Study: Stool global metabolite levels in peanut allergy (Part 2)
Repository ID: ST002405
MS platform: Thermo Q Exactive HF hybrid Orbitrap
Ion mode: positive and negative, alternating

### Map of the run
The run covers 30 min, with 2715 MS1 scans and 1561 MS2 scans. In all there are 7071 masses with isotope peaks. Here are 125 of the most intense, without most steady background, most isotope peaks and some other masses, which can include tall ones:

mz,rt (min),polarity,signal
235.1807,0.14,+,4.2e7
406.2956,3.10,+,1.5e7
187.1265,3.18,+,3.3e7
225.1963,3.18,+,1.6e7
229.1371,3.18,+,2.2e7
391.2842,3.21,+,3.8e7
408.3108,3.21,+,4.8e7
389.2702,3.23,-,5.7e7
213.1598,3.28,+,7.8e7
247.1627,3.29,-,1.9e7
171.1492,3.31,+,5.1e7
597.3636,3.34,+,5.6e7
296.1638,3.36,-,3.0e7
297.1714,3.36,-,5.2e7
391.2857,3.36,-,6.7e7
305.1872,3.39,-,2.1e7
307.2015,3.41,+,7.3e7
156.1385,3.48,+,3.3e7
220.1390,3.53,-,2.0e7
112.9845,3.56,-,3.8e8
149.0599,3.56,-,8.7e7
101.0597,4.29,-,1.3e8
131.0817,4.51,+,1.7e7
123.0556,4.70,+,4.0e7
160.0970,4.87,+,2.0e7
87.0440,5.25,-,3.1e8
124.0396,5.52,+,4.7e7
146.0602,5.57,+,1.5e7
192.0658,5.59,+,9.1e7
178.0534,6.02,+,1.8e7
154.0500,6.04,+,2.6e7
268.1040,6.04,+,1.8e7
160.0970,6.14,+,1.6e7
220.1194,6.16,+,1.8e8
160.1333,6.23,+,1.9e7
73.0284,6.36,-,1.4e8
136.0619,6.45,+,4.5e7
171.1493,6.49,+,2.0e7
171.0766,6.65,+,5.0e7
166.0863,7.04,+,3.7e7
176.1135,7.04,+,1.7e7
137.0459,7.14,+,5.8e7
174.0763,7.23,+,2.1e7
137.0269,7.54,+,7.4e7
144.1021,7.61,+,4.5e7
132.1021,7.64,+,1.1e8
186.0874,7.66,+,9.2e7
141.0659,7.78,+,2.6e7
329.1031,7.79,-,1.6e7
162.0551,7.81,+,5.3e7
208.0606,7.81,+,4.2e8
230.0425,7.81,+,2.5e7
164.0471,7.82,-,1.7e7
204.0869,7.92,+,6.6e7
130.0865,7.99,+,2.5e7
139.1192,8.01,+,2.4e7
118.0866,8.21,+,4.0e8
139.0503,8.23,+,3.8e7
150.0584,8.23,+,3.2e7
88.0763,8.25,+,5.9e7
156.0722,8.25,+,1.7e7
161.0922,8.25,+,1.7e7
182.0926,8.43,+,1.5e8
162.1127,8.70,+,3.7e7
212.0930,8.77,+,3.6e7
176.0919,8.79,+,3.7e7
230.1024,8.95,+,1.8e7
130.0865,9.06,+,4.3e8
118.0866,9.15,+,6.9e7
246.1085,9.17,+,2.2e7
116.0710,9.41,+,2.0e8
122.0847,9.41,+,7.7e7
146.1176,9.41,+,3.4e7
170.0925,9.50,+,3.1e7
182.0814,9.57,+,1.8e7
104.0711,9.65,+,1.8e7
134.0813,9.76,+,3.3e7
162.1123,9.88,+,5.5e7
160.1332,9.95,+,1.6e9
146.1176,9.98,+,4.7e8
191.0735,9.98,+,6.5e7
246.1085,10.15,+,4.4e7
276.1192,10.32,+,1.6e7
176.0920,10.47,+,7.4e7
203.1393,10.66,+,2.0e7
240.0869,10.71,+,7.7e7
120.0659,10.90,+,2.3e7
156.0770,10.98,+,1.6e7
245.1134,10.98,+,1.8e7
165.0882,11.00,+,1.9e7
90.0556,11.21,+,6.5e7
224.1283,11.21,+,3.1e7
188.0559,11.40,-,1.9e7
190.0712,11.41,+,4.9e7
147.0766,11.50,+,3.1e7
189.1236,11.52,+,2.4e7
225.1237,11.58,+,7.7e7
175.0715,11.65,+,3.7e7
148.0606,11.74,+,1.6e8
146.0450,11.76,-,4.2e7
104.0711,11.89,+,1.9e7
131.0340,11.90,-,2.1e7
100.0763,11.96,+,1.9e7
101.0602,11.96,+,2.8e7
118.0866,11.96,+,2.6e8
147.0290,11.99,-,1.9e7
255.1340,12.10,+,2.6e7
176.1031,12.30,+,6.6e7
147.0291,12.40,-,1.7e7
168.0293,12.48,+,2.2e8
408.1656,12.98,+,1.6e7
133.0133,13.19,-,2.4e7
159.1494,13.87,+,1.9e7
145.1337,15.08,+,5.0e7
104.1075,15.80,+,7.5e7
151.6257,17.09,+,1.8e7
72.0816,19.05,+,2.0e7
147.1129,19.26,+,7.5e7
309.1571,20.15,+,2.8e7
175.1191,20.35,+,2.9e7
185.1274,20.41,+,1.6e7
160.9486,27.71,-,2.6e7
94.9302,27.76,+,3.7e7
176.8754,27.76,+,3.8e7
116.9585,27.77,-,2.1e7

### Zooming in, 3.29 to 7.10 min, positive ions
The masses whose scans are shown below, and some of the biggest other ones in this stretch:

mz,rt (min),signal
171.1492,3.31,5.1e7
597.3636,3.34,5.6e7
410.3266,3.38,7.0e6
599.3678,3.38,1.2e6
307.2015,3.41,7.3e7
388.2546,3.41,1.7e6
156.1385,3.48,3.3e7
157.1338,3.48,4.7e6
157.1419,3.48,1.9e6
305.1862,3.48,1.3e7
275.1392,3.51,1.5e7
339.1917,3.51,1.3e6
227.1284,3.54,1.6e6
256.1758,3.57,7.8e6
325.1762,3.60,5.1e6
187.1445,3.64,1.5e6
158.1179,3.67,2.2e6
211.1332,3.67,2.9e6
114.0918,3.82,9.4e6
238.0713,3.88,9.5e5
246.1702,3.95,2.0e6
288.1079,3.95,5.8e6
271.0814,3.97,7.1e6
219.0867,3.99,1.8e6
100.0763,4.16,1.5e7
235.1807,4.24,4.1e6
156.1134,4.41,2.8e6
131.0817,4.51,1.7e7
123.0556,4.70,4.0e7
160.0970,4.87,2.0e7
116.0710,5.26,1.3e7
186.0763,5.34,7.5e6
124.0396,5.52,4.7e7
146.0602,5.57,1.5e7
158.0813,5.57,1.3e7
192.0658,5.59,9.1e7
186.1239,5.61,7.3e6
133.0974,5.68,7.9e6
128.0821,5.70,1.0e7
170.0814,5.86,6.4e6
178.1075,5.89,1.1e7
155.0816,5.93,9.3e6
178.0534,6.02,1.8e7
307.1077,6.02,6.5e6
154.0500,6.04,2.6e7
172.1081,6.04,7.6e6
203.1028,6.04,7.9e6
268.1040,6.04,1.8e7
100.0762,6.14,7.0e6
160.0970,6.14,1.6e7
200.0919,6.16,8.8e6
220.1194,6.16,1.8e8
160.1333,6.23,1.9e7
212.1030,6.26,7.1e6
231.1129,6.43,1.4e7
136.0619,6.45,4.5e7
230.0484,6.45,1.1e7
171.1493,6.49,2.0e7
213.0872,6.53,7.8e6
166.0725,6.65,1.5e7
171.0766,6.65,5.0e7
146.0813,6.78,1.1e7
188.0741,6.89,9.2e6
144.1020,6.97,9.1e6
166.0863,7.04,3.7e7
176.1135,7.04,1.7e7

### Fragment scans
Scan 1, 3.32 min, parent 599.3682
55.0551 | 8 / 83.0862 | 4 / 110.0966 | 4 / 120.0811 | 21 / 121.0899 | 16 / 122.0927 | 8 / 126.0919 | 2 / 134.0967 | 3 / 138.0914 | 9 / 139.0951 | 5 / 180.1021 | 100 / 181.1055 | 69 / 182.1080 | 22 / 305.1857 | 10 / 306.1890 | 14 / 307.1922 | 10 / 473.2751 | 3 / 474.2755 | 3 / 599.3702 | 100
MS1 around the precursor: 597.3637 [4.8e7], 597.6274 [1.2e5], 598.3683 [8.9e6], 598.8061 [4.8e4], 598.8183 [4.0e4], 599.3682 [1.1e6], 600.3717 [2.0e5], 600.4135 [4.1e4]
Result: Fragments with one fitting formula: 120.0811 C8H10N+, 55.0551 C4H7+. Formula: undetermined. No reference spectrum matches.

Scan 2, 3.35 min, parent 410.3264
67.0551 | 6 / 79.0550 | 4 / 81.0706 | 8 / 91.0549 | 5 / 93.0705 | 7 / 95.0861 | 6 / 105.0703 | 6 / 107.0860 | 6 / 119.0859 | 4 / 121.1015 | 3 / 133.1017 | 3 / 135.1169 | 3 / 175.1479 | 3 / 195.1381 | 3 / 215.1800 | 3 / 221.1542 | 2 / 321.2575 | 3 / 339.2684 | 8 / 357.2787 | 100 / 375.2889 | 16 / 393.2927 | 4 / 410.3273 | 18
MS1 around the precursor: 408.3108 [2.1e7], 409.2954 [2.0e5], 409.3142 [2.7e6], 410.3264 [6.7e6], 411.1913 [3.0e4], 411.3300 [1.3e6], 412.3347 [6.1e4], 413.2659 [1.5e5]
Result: C24H40O4, seen as [M+NH4]+. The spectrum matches ChenoDeoxyCholic acid, CC(CCC(=O)O)C1CCC2C3C(O)CC4CC(O)CCC4(C)C3CCC12C (MSI level 2). Could also be Deoxycholic acid (CC(CCC(=O)O)C1CCC2C3CCC4CC(O)CCC4(C)C3CC(O)C12C). Belongs to Lipids and lipid-like molecules > Steroids and steroid derivatives.
Peak assignments: 67.0551: C5H7+; 79.0550: C6H7+; 81.0706: C6H9+; 91.0549: C7H7+; 93.0705: C7H9+; 95.0861: C7H11+; 105.0703: C8H9+; 107.0860: C8H11+; 119.0859: C9H11+; 121.1015: C9H13+; 133.1017: C10H13+; 135.1169: C10H15+; 175.1479: C13H19+; 195.1381: C12H19O2+; 215.1800: C16H23+; 221.1542: C14H21O2+; 321.2575: C24H33+; 339.2684: C24H35O+; 357.2787: C24H37O2+; 375.2889: C24H39O3+; 410.3273: C24H44NO4+ precursor

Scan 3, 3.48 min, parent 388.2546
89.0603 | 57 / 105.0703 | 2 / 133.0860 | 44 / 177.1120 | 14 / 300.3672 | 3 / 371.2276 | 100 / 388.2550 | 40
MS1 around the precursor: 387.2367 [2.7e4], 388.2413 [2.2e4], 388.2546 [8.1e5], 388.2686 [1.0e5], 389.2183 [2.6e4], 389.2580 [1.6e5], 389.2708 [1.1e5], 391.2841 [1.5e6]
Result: Best structure, with high confidence: Octaethylene glycol, OCCOCCOCCOCCOCCOCCOCCOCCO (C16H34O9, [M+NH4]+). Class: Organooxygen compounds.
Peak assignments: 89.0603: C4H9O2+; 133.0860: C6H13O3+; 177.1120: C8H17O4+; 371.2276: C16H35O9+; 388.2550: C16H38NO9+ precursor
Possible structures for C16H34O9 [M+NH4]+ (probability): Octaethylene glycol, OCCOCCOCCOCCOCCOCCOCCOCCO: 92%; something else: 8%

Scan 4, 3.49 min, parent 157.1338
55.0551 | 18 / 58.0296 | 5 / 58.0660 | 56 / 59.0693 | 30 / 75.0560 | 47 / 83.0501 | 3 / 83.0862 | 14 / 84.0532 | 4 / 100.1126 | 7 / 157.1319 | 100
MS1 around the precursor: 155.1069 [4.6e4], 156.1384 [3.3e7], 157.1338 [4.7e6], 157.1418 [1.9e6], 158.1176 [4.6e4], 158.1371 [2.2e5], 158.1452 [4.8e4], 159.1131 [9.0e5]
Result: Fragments with one fitting formula: 100.1126 C6H14N+, 83.0862 C6H11+, 75.0560 C2H7N2O+, 58.0660 C3H8N+, 58.0296 C2H4NO+, 55.0551 C4H7+. Formula: undetermined. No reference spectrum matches.

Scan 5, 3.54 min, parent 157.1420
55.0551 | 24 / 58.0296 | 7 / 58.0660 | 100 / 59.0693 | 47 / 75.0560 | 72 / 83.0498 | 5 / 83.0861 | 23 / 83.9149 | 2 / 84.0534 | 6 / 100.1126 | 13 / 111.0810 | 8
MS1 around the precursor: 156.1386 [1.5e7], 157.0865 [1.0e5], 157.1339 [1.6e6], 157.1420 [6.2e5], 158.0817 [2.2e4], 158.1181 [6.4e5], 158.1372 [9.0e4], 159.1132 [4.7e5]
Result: Likely Triacetonamine, CC1(C)CC(=O)CC(C)(C)N1 (C9H17NO, [M+H]+). What was isolated is the M+1 isotope of that ion. The spectrum may be mixed.

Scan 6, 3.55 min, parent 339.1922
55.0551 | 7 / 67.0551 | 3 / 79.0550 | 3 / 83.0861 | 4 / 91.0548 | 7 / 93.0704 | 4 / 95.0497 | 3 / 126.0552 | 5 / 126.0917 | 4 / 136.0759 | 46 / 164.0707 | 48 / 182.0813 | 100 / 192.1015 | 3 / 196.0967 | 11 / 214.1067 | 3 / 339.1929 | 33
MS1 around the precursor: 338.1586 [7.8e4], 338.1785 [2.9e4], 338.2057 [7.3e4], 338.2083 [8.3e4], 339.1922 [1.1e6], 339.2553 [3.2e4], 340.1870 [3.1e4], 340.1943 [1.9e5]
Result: The ion is C17H27N2O5+. Another ion of the same compound would help confirm this.
Peak assignments: 55.0551: C4H7+; 83.0861: C6H11+; 91.0548: C7H7+; 93.0704: C7H9+; 126.0552: C6H8NO2+; 136.0759: C8H10NO+; 164.0707: C9H10NO2+; 182.0813: C9H12NO3+; 196.0967: C10H14NO3+; 339.1929: C17H27N2O5+ precursor

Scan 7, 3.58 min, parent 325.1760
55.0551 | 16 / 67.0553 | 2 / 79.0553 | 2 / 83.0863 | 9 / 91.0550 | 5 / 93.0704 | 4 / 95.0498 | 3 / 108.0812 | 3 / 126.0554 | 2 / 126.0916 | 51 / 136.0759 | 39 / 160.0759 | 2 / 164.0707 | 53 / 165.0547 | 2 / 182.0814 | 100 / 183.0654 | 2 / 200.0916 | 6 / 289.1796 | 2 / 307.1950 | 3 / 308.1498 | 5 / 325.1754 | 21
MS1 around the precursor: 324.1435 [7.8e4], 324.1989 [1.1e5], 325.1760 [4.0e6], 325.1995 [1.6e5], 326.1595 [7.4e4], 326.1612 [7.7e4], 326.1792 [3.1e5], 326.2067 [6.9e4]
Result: Ion formula probably C16H25N2O5+. Another ion of the same compound would help confirm this.
Peak assignments: 55.0551: C4H7+; 83.0863: C6H11+; 91.0550: C7H7+; 126.0916: C7H12NO+; 136.0759: C8H10NO+; 164.0707: C9H10NO2+; 182.0814: C9H12NO3+; 200.0916: C9H14NO4+; 308.1498: C16H22NO5+; 325.1754: C16H25N2O5+ precursor

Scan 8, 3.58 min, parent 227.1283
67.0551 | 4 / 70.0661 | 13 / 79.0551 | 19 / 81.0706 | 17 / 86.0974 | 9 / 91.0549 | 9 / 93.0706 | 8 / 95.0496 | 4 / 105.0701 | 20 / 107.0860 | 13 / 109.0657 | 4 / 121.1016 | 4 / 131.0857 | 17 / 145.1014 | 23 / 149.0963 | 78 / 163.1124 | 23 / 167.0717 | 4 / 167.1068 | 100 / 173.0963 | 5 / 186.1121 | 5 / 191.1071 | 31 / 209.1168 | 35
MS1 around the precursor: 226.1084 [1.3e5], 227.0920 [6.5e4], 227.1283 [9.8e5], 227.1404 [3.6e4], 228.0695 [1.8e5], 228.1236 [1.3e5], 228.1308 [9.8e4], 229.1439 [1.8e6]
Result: Neutral losses: H2O to 209.1168, 2 H2O to 191.1071, C2H4O2 to 167.1068, CH2O2 + H2O to 163.1124. Fragments with one fitting formula: 163.1124 C11H15O+, 107.0860 C8H11+, 105.0701 C8H9+, 93.0706 C7H9+, 91.0549 C7H7+, 86.0974 C5H12N+, 81.0706 C6H9+, 79.0551 C6H7+, 70.0661 C4H8N+. Formula: undetermined. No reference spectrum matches.

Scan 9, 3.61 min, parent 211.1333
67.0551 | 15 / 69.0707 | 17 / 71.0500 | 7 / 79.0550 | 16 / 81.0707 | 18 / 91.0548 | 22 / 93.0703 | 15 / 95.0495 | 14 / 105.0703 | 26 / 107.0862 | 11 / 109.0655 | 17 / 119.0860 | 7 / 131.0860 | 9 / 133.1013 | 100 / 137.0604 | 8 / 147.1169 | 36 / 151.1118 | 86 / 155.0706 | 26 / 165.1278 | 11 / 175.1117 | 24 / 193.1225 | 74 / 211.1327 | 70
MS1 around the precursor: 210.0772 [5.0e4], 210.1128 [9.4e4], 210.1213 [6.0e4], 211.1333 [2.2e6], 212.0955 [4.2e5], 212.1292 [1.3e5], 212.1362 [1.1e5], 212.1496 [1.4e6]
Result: Jasmonic acid, C12H18O3, [M+H]+, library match (level 2). SMILES CCC=CCC1C(=O)CCC1CC(=O)O. Compound class: Lipids and lipid-like molecules / Fatty Acyls.
Peak assignments: 67.0551: C5H7+; 69.0707: C5H9+; 71.0500: C4H7O+; 79.0550: C6H7+; 81.0707: C6H9+; 91.0548: C7H7+; 93.0703: C7H9+; 95.0495: C6H7O+; 105.0703: C8H9+; 107.0862: C8H11+; 109.0655: C7H9O+; 119.0860: C9H11+; 131.0860: C10H11+; 133.1013: C10H13+; 137.0604: C8H9O2+; 147.1169: C11H15+; 151.1118: C10H15O+; 155.0706: C8H11O3+; 165.1278: C11H17O+; 175.1117: C12H15O+; 193.1225: C12H17O2+; 211.1327: C12H19O3+ precursor

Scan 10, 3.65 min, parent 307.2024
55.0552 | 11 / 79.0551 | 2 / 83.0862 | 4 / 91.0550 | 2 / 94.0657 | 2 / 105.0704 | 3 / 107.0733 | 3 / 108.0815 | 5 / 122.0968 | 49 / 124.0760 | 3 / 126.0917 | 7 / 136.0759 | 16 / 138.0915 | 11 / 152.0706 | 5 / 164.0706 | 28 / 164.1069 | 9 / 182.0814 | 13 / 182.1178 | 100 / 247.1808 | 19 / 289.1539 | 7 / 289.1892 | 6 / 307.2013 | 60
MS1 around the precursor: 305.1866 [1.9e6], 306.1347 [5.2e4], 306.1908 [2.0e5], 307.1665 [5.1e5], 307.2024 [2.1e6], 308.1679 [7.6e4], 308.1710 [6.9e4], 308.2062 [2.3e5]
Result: C17H27N2O3+; most likely C17H26N2O3 as [M+H]+. No structure assigned.
Peak assignments: 55.0552: C4H7+; 108.0815: C7H10N+; 122.0968: C8H12N+; 126.0917: C7H12NO+; 136.0759: C8H10NO+; 138.0915: C8H12NO+; 152.0706: C8H10NO2+; 164.0706: C9H10NO2+; 164.1069: C10H14NO+; 182.0814: C9H12NO3+; 182.1178: C10H16NO2+; 247.1808: C15H23N2O+; 307.2013: C17H27N2O3+ precursor

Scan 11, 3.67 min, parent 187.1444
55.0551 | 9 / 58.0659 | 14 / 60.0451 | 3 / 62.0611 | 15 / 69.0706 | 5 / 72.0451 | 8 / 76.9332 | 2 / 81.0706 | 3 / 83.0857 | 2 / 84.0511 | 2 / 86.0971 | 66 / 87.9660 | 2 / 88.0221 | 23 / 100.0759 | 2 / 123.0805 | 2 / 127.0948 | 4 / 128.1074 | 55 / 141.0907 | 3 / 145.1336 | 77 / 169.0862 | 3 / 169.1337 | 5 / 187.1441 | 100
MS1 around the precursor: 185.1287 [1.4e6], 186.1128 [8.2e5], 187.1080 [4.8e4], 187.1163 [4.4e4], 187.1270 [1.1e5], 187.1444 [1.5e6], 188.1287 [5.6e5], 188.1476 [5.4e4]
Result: Formula C9H18N2O2, ion [M+H]+. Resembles N-(5-acetamidopentyl)acetamide (CC(=O)NCCCCCNC(C)=O) but not peak for peak; possibly an isomer. Belongs to Organic acids and derivatives / Carboxylic acids and derivatives.
Peak assignments: 60.0451: C2H6NO+; 69.0706: C5H9+; 72.0451: C3H6NO+; 86.0971: C5H12N+; 128.1074: C7H14NO+; 145.1336: C7H17N2O+; 169.1337: C9H17N2O+; 187.1441: C9H19N2O2+ precursor

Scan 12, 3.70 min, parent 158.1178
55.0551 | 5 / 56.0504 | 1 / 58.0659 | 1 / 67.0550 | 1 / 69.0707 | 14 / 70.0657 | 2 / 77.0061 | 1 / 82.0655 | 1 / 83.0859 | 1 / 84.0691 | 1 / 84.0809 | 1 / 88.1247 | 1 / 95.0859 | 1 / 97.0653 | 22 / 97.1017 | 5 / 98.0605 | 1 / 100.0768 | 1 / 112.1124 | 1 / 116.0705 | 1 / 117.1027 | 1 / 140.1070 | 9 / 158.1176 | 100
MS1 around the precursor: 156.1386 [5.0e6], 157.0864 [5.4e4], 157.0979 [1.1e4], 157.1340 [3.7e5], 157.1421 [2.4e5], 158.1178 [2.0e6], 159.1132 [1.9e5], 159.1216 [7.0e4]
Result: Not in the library, but it fragments like 1-(2-Hydroxyethyl)pyrrolidin-2-one (O=C1CCCN1CCO) offset by +28.0313 = +C2H4. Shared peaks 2, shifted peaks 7. So [M+H]+ of C8H15NO2. The scaffold is a hypothesis.
Peak assignments: 56.0504: C3H6N+; 67.0550: C5H7+; 69.0707: C5H9+; 70.0657: C4H8N+; 82.0655: C5H8N+; 84.0809: C5H10N+; 95.0859: C7H11+; 97.0653: C6H9O+; 97.1017: C7H13+; 112.1124: C7H14N+; 140.1070: C8H14NO+; 158.1176: C8H16NO2+ precursor

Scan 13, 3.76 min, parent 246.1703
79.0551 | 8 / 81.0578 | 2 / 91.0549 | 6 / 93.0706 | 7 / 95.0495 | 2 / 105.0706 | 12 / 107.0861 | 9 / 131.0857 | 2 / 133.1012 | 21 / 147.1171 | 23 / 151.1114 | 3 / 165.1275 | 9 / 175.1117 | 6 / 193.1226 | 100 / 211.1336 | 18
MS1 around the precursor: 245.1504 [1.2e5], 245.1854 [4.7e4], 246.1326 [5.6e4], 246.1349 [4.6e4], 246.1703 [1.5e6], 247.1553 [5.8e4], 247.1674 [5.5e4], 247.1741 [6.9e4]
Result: C12H24NO4+; most likely C12H20O4 as [M+NH4]+. No structure assigned.
Peak assignments: 79.0551: C6H7+; 91.0549: C7H7+; 93.0706: C7H9+; 105.0706: C8H9+; 107.0861: C8H11+; 133.1012: C10H13+; 147.1171: C11H15+; 165.1275: C11H17O+; 175.1117: C12H15O+; 193.1226: C12H17O2+; 211.1336: C12H19O3+

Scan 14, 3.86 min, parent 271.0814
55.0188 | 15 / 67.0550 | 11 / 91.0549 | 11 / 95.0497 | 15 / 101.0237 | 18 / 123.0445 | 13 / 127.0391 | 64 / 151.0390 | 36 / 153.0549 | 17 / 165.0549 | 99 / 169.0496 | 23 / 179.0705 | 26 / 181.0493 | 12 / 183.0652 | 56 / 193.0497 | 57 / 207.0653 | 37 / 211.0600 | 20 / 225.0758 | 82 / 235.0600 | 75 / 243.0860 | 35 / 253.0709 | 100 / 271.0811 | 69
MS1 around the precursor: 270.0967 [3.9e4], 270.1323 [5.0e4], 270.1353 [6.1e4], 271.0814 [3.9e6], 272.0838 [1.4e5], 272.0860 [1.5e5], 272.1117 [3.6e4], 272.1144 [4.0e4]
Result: The ion is C12H15O7+.
Peak assignments: 55.0188: C3H3O+; 67.0550: C5H7+; 91.0549: C7H7+; 95.0497: C6H7O+; 101.0237: C4H5O3+; 123.0445: C7H7O2+; 127.0391: C6H7O3+; 151.0390: C8H7O3+; 153.0549: C8H9O3+; 165.0549: C9H9O3+; 169.0496: C8H9O4+; 179.0705: C10H11O3+; 181.0493: C9H9O4+; 183.0652: C9H11O4+; 193.0497: C10H9O4+; 207.0653: C11H11O4+; 211.0600: C10H11O5+; 225.0758: C11H13O5+; 235.0600: C12H11O5+; 243.0860: C11H15O6+; 253.0709: C12H13O6+; 271.0811: C12H15O7+ precursor

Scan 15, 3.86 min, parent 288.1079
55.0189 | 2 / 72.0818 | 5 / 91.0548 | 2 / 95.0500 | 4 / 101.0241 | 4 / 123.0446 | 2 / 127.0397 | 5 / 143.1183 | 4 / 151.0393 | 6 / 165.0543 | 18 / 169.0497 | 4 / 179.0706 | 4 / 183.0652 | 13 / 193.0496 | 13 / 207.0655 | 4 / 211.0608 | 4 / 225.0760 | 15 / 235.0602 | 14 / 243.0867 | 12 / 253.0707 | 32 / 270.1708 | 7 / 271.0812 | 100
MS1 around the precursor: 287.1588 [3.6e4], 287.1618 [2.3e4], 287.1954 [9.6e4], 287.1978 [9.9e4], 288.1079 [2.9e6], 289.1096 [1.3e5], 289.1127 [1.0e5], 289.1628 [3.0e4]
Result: The ion is C12H18NO7+.
Peak assignments: 127.0397: C6H7O3+; 151.0393: C8H7O3+; 165.0543: C9H9O3+; 183.0652: C9H11O4+; 193.0496: C10H9O4+; 207.0655: C11H11O4+; 225.0760: C11H13O5+; 235.0602: C12H11O5+; 243.0867: C11H15O6+; 253.0707: C12H13O6+; 271.0812: C12H15O7+

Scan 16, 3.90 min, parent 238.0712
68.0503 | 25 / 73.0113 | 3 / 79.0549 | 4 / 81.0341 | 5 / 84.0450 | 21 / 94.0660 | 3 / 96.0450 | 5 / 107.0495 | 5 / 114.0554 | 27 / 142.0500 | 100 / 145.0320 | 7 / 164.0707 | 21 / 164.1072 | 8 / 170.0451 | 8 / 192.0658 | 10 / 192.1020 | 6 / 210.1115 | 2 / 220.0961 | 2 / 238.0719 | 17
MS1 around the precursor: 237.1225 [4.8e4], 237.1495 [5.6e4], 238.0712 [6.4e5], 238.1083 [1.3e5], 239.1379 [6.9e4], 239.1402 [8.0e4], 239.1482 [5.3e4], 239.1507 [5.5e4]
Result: Tentatively O=C(CN1C(=O)CCC1C(=O)O)c1ccco1 (C11H11NO5, [M+H]+). Class: Carboxylic acids and derivatives.
Peak assignments: 68.0503: C4H6N+; 79.0549: C6H7+; 81.0341: C5H5O+; 84.0450: C4H6NO+; 96.0450: C5H6NO+; 107.0495: C7H7O+; 114.0554: C5H8NO2+; 142.0500: C6H8NO3+; 164.0707: C9H10NO2+; 170.0451: C7H8NO4+; 192.0658: C10H10NO3+; 238.0719: C11H12NO5+ precursor
Possible structures for C11H11NO5 [M+H]+ (probability): O=C(CN1C(=O)CCC1C(=O)O)c1ccco1: 67%; something else: 33%

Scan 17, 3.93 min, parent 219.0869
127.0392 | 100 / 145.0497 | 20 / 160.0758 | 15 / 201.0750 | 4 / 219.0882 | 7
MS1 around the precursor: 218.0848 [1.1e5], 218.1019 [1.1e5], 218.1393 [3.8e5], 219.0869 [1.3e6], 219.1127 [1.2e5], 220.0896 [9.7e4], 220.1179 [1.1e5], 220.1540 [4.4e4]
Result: C9H15O6+; most likely C9H14O6 as [M+H]+. No structure assigned.
Peak assignments: 127.0392: C6H7O3+; 145.0497: C6H9O4+; 219.0882: C9H15O6+ precursor

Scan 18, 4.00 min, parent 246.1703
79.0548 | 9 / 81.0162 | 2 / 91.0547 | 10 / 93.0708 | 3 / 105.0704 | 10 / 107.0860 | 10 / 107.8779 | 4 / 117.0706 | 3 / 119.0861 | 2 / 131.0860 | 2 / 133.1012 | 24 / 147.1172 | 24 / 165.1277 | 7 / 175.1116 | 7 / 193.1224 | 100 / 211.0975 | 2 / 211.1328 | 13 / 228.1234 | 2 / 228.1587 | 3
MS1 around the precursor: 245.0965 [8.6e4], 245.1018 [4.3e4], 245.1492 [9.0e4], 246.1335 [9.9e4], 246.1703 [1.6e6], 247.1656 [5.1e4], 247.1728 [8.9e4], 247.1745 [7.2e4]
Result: C12H24NO4+; most likely C12H20O4 as [M+NH4]+. No structure assigned.
Peak assignments: 79.0548: C6H7+; 91.0547: C7H7+; 105.0704: C8H9+; 107.0860: C8H11+; 133.1012: C10H13+; 147.1172: C11H15+; 165.1277: C11H17O+; 175.1116: C12H15O+; 193.1224: C12H17O2+; 211.1328: C12H19O3+

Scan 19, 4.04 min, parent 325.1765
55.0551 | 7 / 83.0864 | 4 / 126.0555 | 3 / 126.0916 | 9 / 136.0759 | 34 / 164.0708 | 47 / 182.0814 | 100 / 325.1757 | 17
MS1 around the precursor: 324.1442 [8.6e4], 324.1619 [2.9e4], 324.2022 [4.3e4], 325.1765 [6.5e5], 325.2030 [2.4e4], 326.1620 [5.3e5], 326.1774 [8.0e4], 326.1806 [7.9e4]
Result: Ion formula probably C16H25N2O5+. The call may need more than this one scan.
Peak assignments: 55.0551: C4H7+; 126.0916: C7H12NO+; 136.0759: C8H10NO+; 164.0708: C9H10NO2+; 182.0814: C9H12NO3+; 325.1757: C16H25N2O5+ precursor

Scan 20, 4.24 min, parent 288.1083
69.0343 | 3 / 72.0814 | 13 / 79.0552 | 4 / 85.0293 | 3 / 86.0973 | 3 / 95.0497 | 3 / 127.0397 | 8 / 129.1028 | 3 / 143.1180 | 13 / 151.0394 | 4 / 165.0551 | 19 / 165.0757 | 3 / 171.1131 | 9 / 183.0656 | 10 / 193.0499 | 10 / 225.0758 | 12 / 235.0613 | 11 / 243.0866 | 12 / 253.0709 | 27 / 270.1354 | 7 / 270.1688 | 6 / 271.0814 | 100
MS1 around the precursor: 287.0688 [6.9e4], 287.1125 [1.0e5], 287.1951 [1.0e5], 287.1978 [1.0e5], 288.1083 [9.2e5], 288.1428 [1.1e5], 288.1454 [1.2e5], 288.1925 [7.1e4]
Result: The ion is C12H18NO7+.
Peak assignments: 127.0397: C6H7O3+; 165.0551: C9H9O3+; 183.0656: C9H11O4+; 193.0499: C10H9O4+; 225.0758: C11H13O5+; 235.0613: C12H11O5+; 243.0866: C11H15O6+; 253.0709: C12H13O6+; 271.0814: C12H15O7+

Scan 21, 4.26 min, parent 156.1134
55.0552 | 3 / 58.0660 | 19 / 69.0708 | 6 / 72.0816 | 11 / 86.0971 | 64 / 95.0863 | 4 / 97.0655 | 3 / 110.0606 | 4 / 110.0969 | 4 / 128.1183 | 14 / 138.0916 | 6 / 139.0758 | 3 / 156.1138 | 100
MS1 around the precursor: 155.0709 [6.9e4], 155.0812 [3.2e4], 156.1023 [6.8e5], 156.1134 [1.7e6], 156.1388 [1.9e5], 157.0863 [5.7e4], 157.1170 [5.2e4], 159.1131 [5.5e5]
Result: C7H14N3O+; most likely C7H13N3O as [M+H]+. No structure assigned.
Peak assignments: 58.0660: C3H8N+; 69.0708: C5H9+; 72.0816: C4H10N+; 86.0971: C5H12N+; 97.0655: C6H9O+; 110.0606: C6H8NO+; 128.1183: C6H14N3+; 156.1138: C7H14N3O+ precursor

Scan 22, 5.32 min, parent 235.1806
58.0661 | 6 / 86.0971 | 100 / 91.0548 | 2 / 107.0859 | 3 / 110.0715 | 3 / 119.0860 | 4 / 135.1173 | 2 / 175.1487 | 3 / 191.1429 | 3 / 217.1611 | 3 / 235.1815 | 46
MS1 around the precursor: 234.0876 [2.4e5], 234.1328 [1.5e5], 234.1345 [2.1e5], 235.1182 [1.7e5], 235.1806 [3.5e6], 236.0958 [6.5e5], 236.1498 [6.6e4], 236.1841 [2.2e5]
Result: C14H23N2O+; most likely C14H22N2O as [M+H]+. No structure assigned.
Peak assignments: 58.0661: C3H8N+; 86.0971: C5H12N+; 235.1815: C14H23N2O+ precursor

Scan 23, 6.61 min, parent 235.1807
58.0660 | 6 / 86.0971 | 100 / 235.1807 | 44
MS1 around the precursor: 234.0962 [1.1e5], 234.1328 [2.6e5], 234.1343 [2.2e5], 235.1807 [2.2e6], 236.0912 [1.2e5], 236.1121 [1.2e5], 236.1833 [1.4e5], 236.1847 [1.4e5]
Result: C14H23N2O+; most likely C14H22N2O as [M+H]+. No structure assigned.
Peak assignments: 58.0660: C3H8N+; 86.0971: C5H12N+; 235.1807: C14H23N2O+ precursor

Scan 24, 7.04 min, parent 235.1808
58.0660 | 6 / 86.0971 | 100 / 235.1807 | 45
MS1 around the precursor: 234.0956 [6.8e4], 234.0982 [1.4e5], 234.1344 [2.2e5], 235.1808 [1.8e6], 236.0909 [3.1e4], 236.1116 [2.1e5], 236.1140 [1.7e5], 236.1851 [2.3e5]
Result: C14H23N2O+; most likely C14H22N2O as [M+H]+. No structure assigned.
Peak assignments: 58.0660: C3H8N+; 86.0971: C5H12N+; 235.1807: C14H23N2O+ precursor

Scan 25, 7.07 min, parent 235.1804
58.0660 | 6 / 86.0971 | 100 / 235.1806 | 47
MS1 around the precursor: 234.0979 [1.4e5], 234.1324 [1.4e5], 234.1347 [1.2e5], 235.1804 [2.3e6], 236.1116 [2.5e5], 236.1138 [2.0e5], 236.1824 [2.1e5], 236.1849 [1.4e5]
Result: C14H23N2O+; most likely C14H22N2O as [M+H]+. No structure assigned.
Peak assignments: 58.0660: C3H8N+; 86.0971: C5H12N+; 235.1806: C14H23N2O+ precursor

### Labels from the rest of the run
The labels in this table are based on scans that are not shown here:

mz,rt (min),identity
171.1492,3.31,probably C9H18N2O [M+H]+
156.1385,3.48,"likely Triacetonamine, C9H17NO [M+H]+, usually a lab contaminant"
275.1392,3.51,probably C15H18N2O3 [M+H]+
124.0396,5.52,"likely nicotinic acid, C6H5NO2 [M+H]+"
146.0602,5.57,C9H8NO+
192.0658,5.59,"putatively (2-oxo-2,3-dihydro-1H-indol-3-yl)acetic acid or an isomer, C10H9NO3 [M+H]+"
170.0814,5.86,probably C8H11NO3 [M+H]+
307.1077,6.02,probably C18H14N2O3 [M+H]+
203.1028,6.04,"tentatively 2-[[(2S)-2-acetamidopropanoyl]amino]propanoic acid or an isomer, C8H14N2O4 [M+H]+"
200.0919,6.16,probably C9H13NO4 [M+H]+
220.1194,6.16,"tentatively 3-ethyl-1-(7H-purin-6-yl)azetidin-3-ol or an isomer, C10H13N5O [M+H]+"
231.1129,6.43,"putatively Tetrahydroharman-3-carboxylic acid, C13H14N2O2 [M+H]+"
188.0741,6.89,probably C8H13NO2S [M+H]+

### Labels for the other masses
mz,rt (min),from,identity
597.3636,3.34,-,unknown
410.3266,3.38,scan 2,"putatively ChenoDeoxyCholic acid or an isomer, C24H40O4 [M+NH4]+"
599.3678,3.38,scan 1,unknown
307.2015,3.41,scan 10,probably C17H26N2O3 [M+H]+
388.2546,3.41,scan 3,"Octaethylene glycol, C16H34O9 [M+NH4]+, usually a lab contaminant"
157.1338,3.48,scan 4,unknown
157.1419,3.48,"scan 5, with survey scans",probably an isotope peak of 156.1385
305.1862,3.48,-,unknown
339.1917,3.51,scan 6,probably C17H27N2O5+
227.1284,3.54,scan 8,unknown
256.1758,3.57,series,"probably a PEG-type polymer or detergent, in a series with steps of C2H4O"
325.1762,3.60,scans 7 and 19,tentatively C16H25N2O5+
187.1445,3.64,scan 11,"tentatively N-(5-acetamidopentyl)acetamide or an isomer, C9H18N2O2 [M+H]+"
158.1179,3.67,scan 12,probably C8H15NO2 [M+H]+
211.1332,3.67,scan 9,"putatively Jasmonic acid, C12H18O3 [M+H]+"
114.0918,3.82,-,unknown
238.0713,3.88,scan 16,"tentatively O=C(CN1C(=O)CCC1C(=O)O)c1ccco1, C11H11NO5 [M+H]+"
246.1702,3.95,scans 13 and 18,probably C12H20O4 [M+NH4]+
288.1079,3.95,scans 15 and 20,C12H18NO7+
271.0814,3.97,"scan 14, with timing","C12H15O7+, probably an in-source fragment of the molecule that gives 288.1079 (C12H18NO7+)"
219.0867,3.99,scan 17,probably C9H14O6 [M+H]+
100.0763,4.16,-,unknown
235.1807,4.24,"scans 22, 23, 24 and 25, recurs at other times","probably C14H22N2O [M+H]+ (perhaps background, or a peak's tail)"
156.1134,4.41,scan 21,probably C7H13N3O [M+H]+
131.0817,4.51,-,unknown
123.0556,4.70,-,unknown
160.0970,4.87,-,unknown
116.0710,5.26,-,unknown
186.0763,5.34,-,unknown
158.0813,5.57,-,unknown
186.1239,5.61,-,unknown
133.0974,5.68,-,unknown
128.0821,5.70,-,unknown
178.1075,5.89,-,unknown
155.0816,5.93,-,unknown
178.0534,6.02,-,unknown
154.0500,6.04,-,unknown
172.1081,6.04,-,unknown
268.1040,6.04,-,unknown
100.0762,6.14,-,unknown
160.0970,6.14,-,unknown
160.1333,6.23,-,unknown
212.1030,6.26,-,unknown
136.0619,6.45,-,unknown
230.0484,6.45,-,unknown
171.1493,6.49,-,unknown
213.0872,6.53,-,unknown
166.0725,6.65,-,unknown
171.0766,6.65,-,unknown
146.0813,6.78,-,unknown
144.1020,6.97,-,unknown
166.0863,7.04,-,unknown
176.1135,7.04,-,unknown